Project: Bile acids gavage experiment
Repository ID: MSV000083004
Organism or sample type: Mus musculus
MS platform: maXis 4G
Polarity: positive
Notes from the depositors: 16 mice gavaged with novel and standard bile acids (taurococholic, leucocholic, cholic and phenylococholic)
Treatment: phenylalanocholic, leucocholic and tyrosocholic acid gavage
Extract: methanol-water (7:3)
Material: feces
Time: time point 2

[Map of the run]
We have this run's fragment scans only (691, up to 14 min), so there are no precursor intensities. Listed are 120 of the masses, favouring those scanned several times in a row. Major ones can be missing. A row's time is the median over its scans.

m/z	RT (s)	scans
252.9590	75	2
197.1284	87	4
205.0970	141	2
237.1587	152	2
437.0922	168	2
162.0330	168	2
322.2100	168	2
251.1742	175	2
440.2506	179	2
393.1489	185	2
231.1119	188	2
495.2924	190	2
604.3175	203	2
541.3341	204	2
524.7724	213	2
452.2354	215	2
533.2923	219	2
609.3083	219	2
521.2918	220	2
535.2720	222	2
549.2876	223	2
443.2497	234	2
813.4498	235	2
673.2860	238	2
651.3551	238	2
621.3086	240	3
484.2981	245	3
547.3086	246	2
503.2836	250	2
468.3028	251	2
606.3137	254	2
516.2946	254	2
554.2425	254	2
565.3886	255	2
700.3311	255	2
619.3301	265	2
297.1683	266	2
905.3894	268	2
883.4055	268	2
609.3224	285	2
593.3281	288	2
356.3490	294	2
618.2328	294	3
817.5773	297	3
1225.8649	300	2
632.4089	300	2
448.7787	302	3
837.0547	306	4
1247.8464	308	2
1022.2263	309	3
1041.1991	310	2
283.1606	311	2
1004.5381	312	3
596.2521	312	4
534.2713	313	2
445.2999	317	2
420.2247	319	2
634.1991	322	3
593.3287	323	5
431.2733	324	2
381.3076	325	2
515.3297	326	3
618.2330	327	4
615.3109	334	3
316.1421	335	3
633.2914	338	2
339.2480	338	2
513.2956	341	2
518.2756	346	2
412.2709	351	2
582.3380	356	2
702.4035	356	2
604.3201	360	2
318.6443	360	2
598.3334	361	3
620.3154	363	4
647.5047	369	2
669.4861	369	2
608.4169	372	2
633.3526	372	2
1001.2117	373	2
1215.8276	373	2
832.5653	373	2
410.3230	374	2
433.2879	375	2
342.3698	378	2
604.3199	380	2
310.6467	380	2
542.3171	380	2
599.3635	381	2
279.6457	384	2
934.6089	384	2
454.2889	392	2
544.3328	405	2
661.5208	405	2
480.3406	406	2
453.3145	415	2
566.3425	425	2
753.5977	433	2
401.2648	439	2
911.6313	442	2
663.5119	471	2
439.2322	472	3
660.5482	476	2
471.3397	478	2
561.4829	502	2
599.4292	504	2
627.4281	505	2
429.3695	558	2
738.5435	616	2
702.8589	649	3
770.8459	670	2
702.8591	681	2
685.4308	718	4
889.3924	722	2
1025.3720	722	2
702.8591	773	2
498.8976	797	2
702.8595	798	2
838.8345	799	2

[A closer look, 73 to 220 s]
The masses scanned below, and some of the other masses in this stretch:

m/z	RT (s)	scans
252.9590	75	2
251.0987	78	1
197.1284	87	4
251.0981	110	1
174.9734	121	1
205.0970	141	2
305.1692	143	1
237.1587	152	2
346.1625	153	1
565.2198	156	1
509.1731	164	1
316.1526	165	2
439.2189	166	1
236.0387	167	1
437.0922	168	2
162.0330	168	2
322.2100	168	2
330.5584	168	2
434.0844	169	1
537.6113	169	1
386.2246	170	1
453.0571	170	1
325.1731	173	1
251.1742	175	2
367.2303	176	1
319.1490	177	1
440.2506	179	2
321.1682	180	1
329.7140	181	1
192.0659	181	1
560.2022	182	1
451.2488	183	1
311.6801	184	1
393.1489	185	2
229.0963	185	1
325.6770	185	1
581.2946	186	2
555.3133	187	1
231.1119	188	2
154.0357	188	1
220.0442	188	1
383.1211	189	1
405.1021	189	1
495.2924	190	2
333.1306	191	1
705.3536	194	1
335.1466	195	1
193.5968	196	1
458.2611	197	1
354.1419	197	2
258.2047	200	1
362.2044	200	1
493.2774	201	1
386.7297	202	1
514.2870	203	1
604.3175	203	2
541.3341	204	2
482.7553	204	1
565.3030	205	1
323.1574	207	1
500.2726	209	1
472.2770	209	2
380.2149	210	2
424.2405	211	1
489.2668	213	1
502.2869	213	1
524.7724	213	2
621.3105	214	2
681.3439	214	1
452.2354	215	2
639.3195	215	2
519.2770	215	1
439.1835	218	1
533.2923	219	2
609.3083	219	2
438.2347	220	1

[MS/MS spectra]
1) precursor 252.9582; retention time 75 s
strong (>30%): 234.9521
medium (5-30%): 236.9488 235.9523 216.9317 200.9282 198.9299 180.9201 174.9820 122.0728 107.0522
Reads as inorganic or metal-containing ion. (p = 0.80)

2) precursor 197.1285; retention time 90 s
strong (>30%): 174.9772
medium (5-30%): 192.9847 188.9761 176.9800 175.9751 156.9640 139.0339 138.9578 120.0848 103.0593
Ion formula probably C10H17N2O2+. This spectrum alone may not be enough to confirm it. Much of the strong signal is not assigned to this ion.

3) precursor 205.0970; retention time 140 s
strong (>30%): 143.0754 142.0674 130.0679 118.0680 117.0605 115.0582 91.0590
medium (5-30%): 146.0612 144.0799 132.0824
Ion formula probably C11H13N2O2+. A better scan would help confirm this. Much of the strong signal is not assigned to this ion.

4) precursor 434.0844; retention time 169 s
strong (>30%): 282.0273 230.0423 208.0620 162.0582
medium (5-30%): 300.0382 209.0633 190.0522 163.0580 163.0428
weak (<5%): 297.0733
Ranked ion formulas (unconfirmed): C15H20N3O10S+ 0.34.

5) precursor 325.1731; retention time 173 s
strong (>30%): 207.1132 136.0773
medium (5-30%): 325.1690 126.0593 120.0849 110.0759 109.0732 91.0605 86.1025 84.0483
Unknown.

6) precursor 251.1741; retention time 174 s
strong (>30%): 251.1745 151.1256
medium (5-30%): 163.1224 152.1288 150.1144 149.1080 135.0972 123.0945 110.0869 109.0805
Ion formula probably C14H23N2O2+. A better scan would help confirm this. Much of the strong signal is not assigned to this ion.

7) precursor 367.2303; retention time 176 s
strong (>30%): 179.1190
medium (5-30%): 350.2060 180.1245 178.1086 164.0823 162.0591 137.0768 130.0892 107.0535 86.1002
C18H31N4O4+; most likely C18H30N4O4 as [M+H]+. No structure assigned. A better scan would help confirm this. (p = 0.72).
Peak formulas, by exact mass: 350.2060: C18H28N3O4+ | 179.1190: C10H15N2O+ | 178.1086: C7H16NO4+ | 164.0823: C8H10N3O+

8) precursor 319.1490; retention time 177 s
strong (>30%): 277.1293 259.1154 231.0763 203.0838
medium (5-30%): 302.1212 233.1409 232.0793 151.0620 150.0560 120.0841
Ion formula probably C14H19N6O3+. A better scan would help confirm this. (p = 0.72).
Peak formulas, by exact mass: 277.1293: C13H17N4O3+ | 233.1409: C12H17N4O+ | 231.0763: C12H11N2O3+ | 151.0620: C6H7N4O+ | 150.0560: C8H8NO2+

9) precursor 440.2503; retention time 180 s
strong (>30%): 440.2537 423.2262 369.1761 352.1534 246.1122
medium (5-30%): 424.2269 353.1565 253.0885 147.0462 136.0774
Ion formula probably C25H34N3O4+. This spectrum alone may not be enough to confirm it. (p = 0.53).
Peak formulas, by exact mass: 440.2537: C25H34N3O4+ precursor | 423.2262: C25H31N2O4+ | 352.1534: C21H22NO4+ | 246.1122: C14H16NO3+

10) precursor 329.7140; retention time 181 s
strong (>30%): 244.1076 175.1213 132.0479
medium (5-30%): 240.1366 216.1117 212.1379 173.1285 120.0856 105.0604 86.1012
No annotation.

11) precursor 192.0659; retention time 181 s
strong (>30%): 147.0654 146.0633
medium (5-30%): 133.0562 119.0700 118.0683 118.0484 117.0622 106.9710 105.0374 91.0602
Ion formula C10H10NO3+; adduct and structure open. Much of the strong signal is not assigned to this ion.

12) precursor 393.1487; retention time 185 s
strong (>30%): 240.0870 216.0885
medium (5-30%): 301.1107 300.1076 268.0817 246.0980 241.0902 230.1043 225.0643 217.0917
Tentatively COC(=O)NC(C(=O)OC)C(O)Cc1c(C)nc2n(C)c3nc[nH]c3c(=O)n12 (C16H20N6O6, [M+H]+). (p = 0.63). Class: Carboxylic acids and derivatives.
Possible structures for C16H20N6O6 [M+H]+ (probability): COC(=O)NC(C(=O)OC)C(O)Cc1c(C)nc2n(C)c3nc[nH]c3c(=O)n12 0.63 | COC(=O)NC(CC(O)c1c(C)nc2n(C)c3nc[nH]c3c(=O)n12)C(=O)OC (in silico) 0.03 | not listed 0.34

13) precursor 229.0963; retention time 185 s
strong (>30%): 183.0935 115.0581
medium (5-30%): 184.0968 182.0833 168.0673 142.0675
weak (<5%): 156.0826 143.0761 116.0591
Ion formula C13H13N2O2+; adduct and structure open. A better scan would help confirm this.

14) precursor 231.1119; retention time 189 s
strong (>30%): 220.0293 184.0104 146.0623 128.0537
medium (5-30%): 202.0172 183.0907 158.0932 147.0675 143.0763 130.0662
C13H15N2O2+; most likely C13H14N2O2 as [M+H]+. No structure assigned. Much of the strong signal is not assigned to this ion.

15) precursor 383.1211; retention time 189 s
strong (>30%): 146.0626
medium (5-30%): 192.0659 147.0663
Ion formula C20H19N2O6+; adduct and structure open. This ion alone may not settle the call. Much of the strong signal is not assigned to this ion.

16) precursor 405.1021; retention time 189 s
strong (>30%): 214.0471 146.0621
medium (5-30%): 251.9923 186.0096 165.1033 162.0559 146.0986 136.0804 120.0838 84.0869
Ion formula probably C20H18N2NaO6+. This ion alone may not settle the call.

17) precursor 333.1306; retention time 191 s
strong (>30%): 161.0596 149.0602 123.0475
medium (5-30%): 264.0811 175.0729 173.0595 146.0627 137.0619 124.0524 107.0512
Ion formula probably C18H21O6+. Much of the strong signal is not assigned to this ion.

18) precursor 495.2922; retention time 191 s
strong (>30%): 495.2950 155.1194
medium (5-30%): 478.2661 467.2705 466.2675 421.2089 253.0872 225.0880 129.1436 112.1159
Ion formula C28H39N4O4+; adduct and structure open. A better scan would help confirm this.

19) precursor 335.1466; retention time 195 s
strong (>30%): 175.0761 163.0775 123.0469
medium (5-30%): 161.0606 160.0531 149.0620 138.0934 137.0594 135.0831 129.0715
C18H23O6+; most likely C18H22O6 as [M+H]+. No structure assigned. Much of the strong signal is not assigned to this ion.

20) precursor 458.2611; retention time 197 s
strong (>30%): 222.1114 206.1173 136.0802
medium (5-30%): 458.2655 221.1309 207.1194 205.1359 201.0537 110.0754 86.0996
C25H36N3O5+; most likely C25H35N3O5 as [M+H]+. No structure assigned. A better scan would help confirm this. (p = 0.92).
Possible structures for C25H35N3O5 [M+H]+ (probability): O=C(CCc1ccc(O)c(O)c1)NCCCCNCCCNC(=O)CCc1cccc(O)c1 (in silico) 0.14 | O=C(CCc1ccc(O)c(O)c1)NCCCCNCCCNC(=O)CCc1ccc(O)cc1 (in silico) 0.03 | not listed 0.83
Peak formulas, by exact mass: 458.2655: C25H36N3O5+ precursor | 222.1114: C12H16NO3+ | 206.1173: C12H16NO2+

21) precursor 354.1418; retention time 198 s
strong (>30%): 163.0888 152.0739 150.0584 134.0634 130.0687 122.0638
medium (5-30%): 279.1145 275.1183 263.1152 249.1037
Ion formula probably C19H20N3O4+. A better scan would help confirm this. Much of the strong signal is not assigned to this ion.

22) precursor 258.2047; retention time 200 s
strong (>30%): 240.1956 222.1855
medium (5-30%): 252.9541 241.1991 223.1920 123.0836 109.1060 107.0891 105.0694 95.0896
C14H28NO3+; most likely C14H27NO3 as [M+H]+. No structure assigned. (p = 0.82).
Peak formulas, by exact mass: 240.1956: C14H26NO2+ | 222.1855: C14H24NO+ | 105.0694: C8H9+

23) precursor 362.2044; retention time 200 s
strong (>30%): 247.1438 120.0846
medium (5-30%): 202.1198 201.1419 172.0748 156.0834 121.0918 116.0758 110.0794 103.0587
Ion formula probably C19H28N3O4+. Much of the strong signal is not assigned to this ion.

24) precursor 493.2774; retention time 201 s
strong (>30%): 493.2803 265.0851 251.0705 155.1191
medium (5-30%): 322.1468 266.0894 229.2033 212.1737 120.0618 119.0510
C28H37N4O4+; most likely C28H36N4O4 as [M+H]+. No structure assigned. (p = 0.90).
Possible structures for C28H36N4O4 [M+H]+ (probability): O=C1C2c3cc(ccc3OC2c2ccc(O)cc2)C2CC(O)=NCCCN1CCCCNCCCN2 0.27 | O=C1CC2NCCCNCCCCN(CCCN1)C(=O)C=Cc1ccc(O)c(c1)Oc1ccc2cc1 0.15 | O=C1CC2NCCCNCCCCN(CCCN1)C(=O)C1c3c(cccc32)OC1c1ccc(O)cc1 0.14 | not listed 0.44
Peak formulas, by exact mass: 493.2803: C28H37N4O4+ precursor | 322.1468: C20H20NO3+ | 251.0705: C16H11O3+ | 229.2033: C11H25N4O+ | 155.1191: C8H15N2O+

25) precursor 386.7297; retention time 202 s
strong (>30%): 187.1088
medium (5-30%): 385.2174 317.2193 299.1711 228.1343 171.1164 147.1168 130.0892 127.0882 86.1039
Small ions: 147.1168 C11H15+.

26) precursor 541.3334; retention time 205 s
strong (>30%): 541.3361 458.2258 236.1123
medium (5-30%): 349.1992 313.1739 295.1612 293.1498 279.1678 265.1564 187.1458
Ion formula probably C30H45N4O5+. A better scan would help confirm this. (p = 0.73).
Peak formulas, by exact mass: 541.3361: C30H45N4O5+ precursor | 349.1992: C20H29O5+ | 313.1739: C15H25N2O5+ | 293.1498: C15H21N2O4+ | 279.1678: C10H23N4O5+ | 265.1564: C14H21N2O3+ | 187.1458: C9H19N2O2+

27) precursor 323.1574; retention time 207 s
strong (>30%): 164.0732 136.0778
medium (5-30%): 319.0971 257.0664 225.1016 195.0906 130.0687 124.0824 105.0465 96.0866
Ion formula probably C16H23N2O5+. Much of the strong signal is not assigned to this ion.

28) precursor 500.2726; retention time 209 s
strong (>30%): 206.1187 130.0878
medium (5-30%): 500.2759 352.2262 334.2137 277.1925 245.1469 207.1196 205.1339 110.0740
C27H38N3O6+; most likely C27H37N3O6 as [M+H]+. No structure assigned. (p = 0.76).
Possible structures for C27H37N3O6 [M+H]+ (probability): O=C(CO)NCCCCN(CCCNC(=O)CCc1ccc(O)cc1)C(=O)CCc1ccc(O)cc1 (in silico) 0.13 | not listed 0.87
Peak formulas, by exact mass: 500.2759: C27H38N3O6+ precursor | 334.2137: C18H28N3O3+ | 277.1925: C16H25N2O2+ | 206.1187: C12H16NO2+ | 205.1339: C12H17N2O+

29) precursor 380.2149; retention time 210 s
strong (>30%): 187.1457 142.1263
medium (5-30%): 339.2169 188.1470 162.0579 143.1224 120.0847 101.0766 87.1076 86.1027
C19H30N3O5+; most likely C19H29N3O5 as [M+H]+. No structure assigned. Much of the strong signal is not assigned to this ion.

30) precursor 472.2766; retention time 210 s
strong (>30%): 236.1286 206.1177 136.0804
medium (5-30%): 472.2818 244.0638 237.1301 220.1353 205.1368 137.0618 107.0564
C26H38N3O5+; most likely C26H37N3O5 as [M+H]+. No structure assigned. (p = 0.87). Class: Phenols. A better scan would help confirm this.
Possible structures for C26H37N3O5 [M+H]+ (probability): COc1cc(CCC(=O)NCCCN(CCCCN)C(=O)CCc2ccc(O)cc2)ccc1O (in silico) 0.10 | COc1cc(CCC(=O)N(CCCCN)CCCNC(=O)CCc2ccc(O)cc2)ccc1O (in silico) 0.04 | not listed 0.86
Peak formulas, by exact mass: 472.2818: C26H38N3O5+ precursor | 236.1286: C13H18NO3+ | 220.1353: C13H18NO2+ | 206.1177: C12H16NO2+

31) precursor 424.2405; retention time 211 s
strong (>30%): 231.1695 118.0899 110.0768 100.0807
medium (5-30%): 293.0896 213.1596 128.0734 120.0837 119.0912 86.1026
No annotation.

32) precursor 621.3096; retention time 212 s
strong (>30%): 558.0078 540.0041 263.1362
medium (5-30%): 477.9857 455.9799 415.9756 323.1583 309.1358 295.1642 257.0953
Ion formula probably C30H45N4O10+. This ion alone may not settle the call. Much of the strong signal is not assigned to this ion.

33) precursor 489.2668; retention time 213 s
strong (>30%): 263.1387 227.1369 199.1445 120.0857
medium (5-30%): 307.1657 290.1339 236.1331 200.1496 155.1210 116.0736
No annotation.

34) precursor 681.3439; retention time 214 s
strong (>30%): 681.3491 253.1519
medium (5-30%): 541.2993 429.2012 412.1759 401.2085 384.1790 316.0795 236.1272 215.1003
Unknown.

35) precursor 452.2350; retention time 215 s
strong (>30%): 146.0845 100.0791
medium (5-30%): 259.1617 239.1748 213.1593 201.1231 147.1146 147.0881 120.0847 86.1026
C22H34N3O7+; most likely C22H33N3O7 as [M+H]+. No structure assigned. (p = 0.82). Class: Carboxylic acids and derivatives. A better scan would help confirm this.
Peak formulas, by exact mass: 239.1748: C13H23N2O2+ | 213.1593: C11H21N2O2+ | 201.1231: C9H17N2O3+ | 146.0845: C9H10N2+•

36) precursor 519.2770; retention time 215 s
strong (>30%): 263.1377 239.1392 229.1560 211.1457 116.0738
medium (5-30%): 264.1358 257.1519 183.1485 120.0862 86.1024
C26H39N4O7+; most likely C26H38N4O7 as [M+H]+. No structure assigned. (p = 0.84). Class: Carboxylic acids and derivatives.
Peak formulas, by exact mass: 264.1358: C13H18N3O3+ | 263.1377: C14H19N2O3+ | 239.1392: C12H19N2O3+ | 229.1560: C11H21N2O3+ | 211.1457: C11H19N2O2+ | 183.1485: C10H19N2O+

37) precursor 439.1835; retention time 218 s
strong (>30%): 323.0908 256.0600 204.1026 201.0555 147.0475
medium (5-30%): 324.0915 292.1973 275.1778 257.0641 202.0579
C24H27N2O6+; most likely C24H26N2O6 as [M+H]+. No structure assigned. (p = 0.73).
Peak formulas, by exact mass: 323.0908: C19H15O5+ | 256.0600: C14H10NO4+ | 204.1026: C12H14NO2+ | 201.0555: C12H9O3+

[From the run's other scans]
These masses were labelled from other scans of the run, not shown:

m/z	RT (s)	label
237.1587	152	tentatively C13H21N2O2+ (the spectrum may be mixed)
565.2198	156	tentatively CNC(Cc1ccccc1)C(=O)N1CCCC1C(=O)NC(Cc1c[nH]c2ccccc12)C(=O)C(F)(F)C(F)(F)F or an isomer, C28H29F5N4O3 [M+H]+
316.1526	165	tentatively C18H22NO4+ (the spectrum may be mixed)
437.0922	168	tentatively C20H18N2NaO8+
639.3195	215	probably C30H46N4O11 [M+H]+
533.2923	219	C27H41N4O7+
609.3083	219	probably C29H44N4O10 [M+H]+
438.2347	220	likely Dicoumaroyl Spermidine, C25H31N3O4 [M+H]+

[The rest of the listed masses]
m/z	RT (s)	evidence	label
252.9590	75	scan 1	probably an inorganic or metal-containing ion
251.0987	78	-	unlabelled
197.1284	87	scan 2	tentatively C10H17N2O2+ (the spectrum may be mixed)
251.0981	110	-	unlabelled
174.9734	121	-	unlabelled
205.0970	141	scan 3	tentatively C11H13N2O2+ (the spectrum may be mixed)
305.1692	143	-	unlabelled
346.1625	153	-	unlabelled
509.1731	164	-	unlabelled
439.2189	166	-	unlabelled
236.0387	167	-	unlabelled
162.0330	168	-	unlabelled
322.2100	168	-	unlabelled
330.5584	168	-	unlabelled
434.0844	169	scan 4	unlabelled
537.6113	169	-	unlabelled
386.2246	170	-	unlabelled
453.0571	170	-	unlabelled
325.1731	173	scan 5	unlabelled
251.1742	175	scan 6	tentatively C14H23N2O2+ (the spectrum may be mixed)
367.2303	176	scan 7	probably C18H30N4O4 [M+H]+
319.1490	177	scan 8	tentatively C14H19N6O3+
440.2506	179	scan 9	tentatively C25H34N3O4+
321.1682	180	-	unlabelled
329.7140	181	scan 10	unlabelled
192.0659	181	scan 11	probably C10H10NO3+ (the spectrum may be mixed)
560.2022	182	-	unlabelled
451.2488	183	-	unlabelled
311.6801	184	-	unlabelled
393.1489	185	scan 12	tentatively COC(=O)NC(C(=O)OC)C(O)Cc1c(C)nc2n(C)c3nc[nH]c3c(=O)n12, C16H20N6O6 [M+H]+
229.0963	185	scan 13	probably C13H13N2O2+
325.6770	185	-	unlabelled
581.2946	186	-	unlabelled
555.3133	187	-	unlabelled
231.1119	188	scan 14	probably C13H14N2O2 [M+H]+ (the spectrum may be mixed)
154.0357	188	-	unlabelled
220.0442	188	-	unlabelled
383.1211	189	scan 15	probably C20H19N2O6+ (the spectrum may be mixed)
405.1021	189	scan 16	tentatively C20H18N2NaO6+
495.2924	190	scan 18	probably C28H39N4O4+
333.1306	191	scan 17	tentatively C18H21O6+ (the spectrum may be mixed)
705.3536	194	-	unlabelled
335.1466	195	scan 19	probably C18H22O6 [M+H]+ (the spectrum may be mixed)
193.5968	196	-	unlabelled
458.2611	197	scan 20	probably C25H35N3O5 [M+H]+
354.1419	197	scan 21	tentatively C19H20N3O4+ (the spectrum may be mixed)
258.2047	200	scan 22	probably C14H27NO3 [M+H]+
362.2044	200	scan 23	tentatively C19H28N3O4+ (the spectrum may be mixed)
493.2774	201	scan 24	probably C28H36N4O4 [M+H]+
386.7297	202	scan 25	unlabelled
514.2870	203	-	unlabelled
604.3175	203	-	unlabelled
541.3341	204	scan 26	tentatively C30H45N4O5+
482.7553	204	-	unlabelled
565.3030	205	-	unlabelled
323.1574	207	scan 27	tentatively C16H23N2O5+ (the spectrum may be mixed)
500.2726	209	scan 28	probably C27H37N3O6 [M+H]+
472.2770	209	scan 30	probably C26H37N3O5 [M+H]+
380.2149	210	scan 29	probably C19H29N3O5 [M+H]+ (the spectrum may be mixed)
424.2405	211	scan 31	unlabelled
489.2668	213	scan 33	unlabelled
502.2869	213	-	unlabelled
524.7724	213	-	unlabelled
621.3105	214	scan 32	tentatively C30H45N4O10+ (the spectrum may be mixed)
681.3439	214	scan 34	unlabelled
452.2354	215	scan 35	probably C22H33N3O7 [M+H]+
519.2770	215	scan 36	probably C26H38N4O7 [M+H]+
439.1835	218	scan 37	probably C24H26N2O6 [M+H]+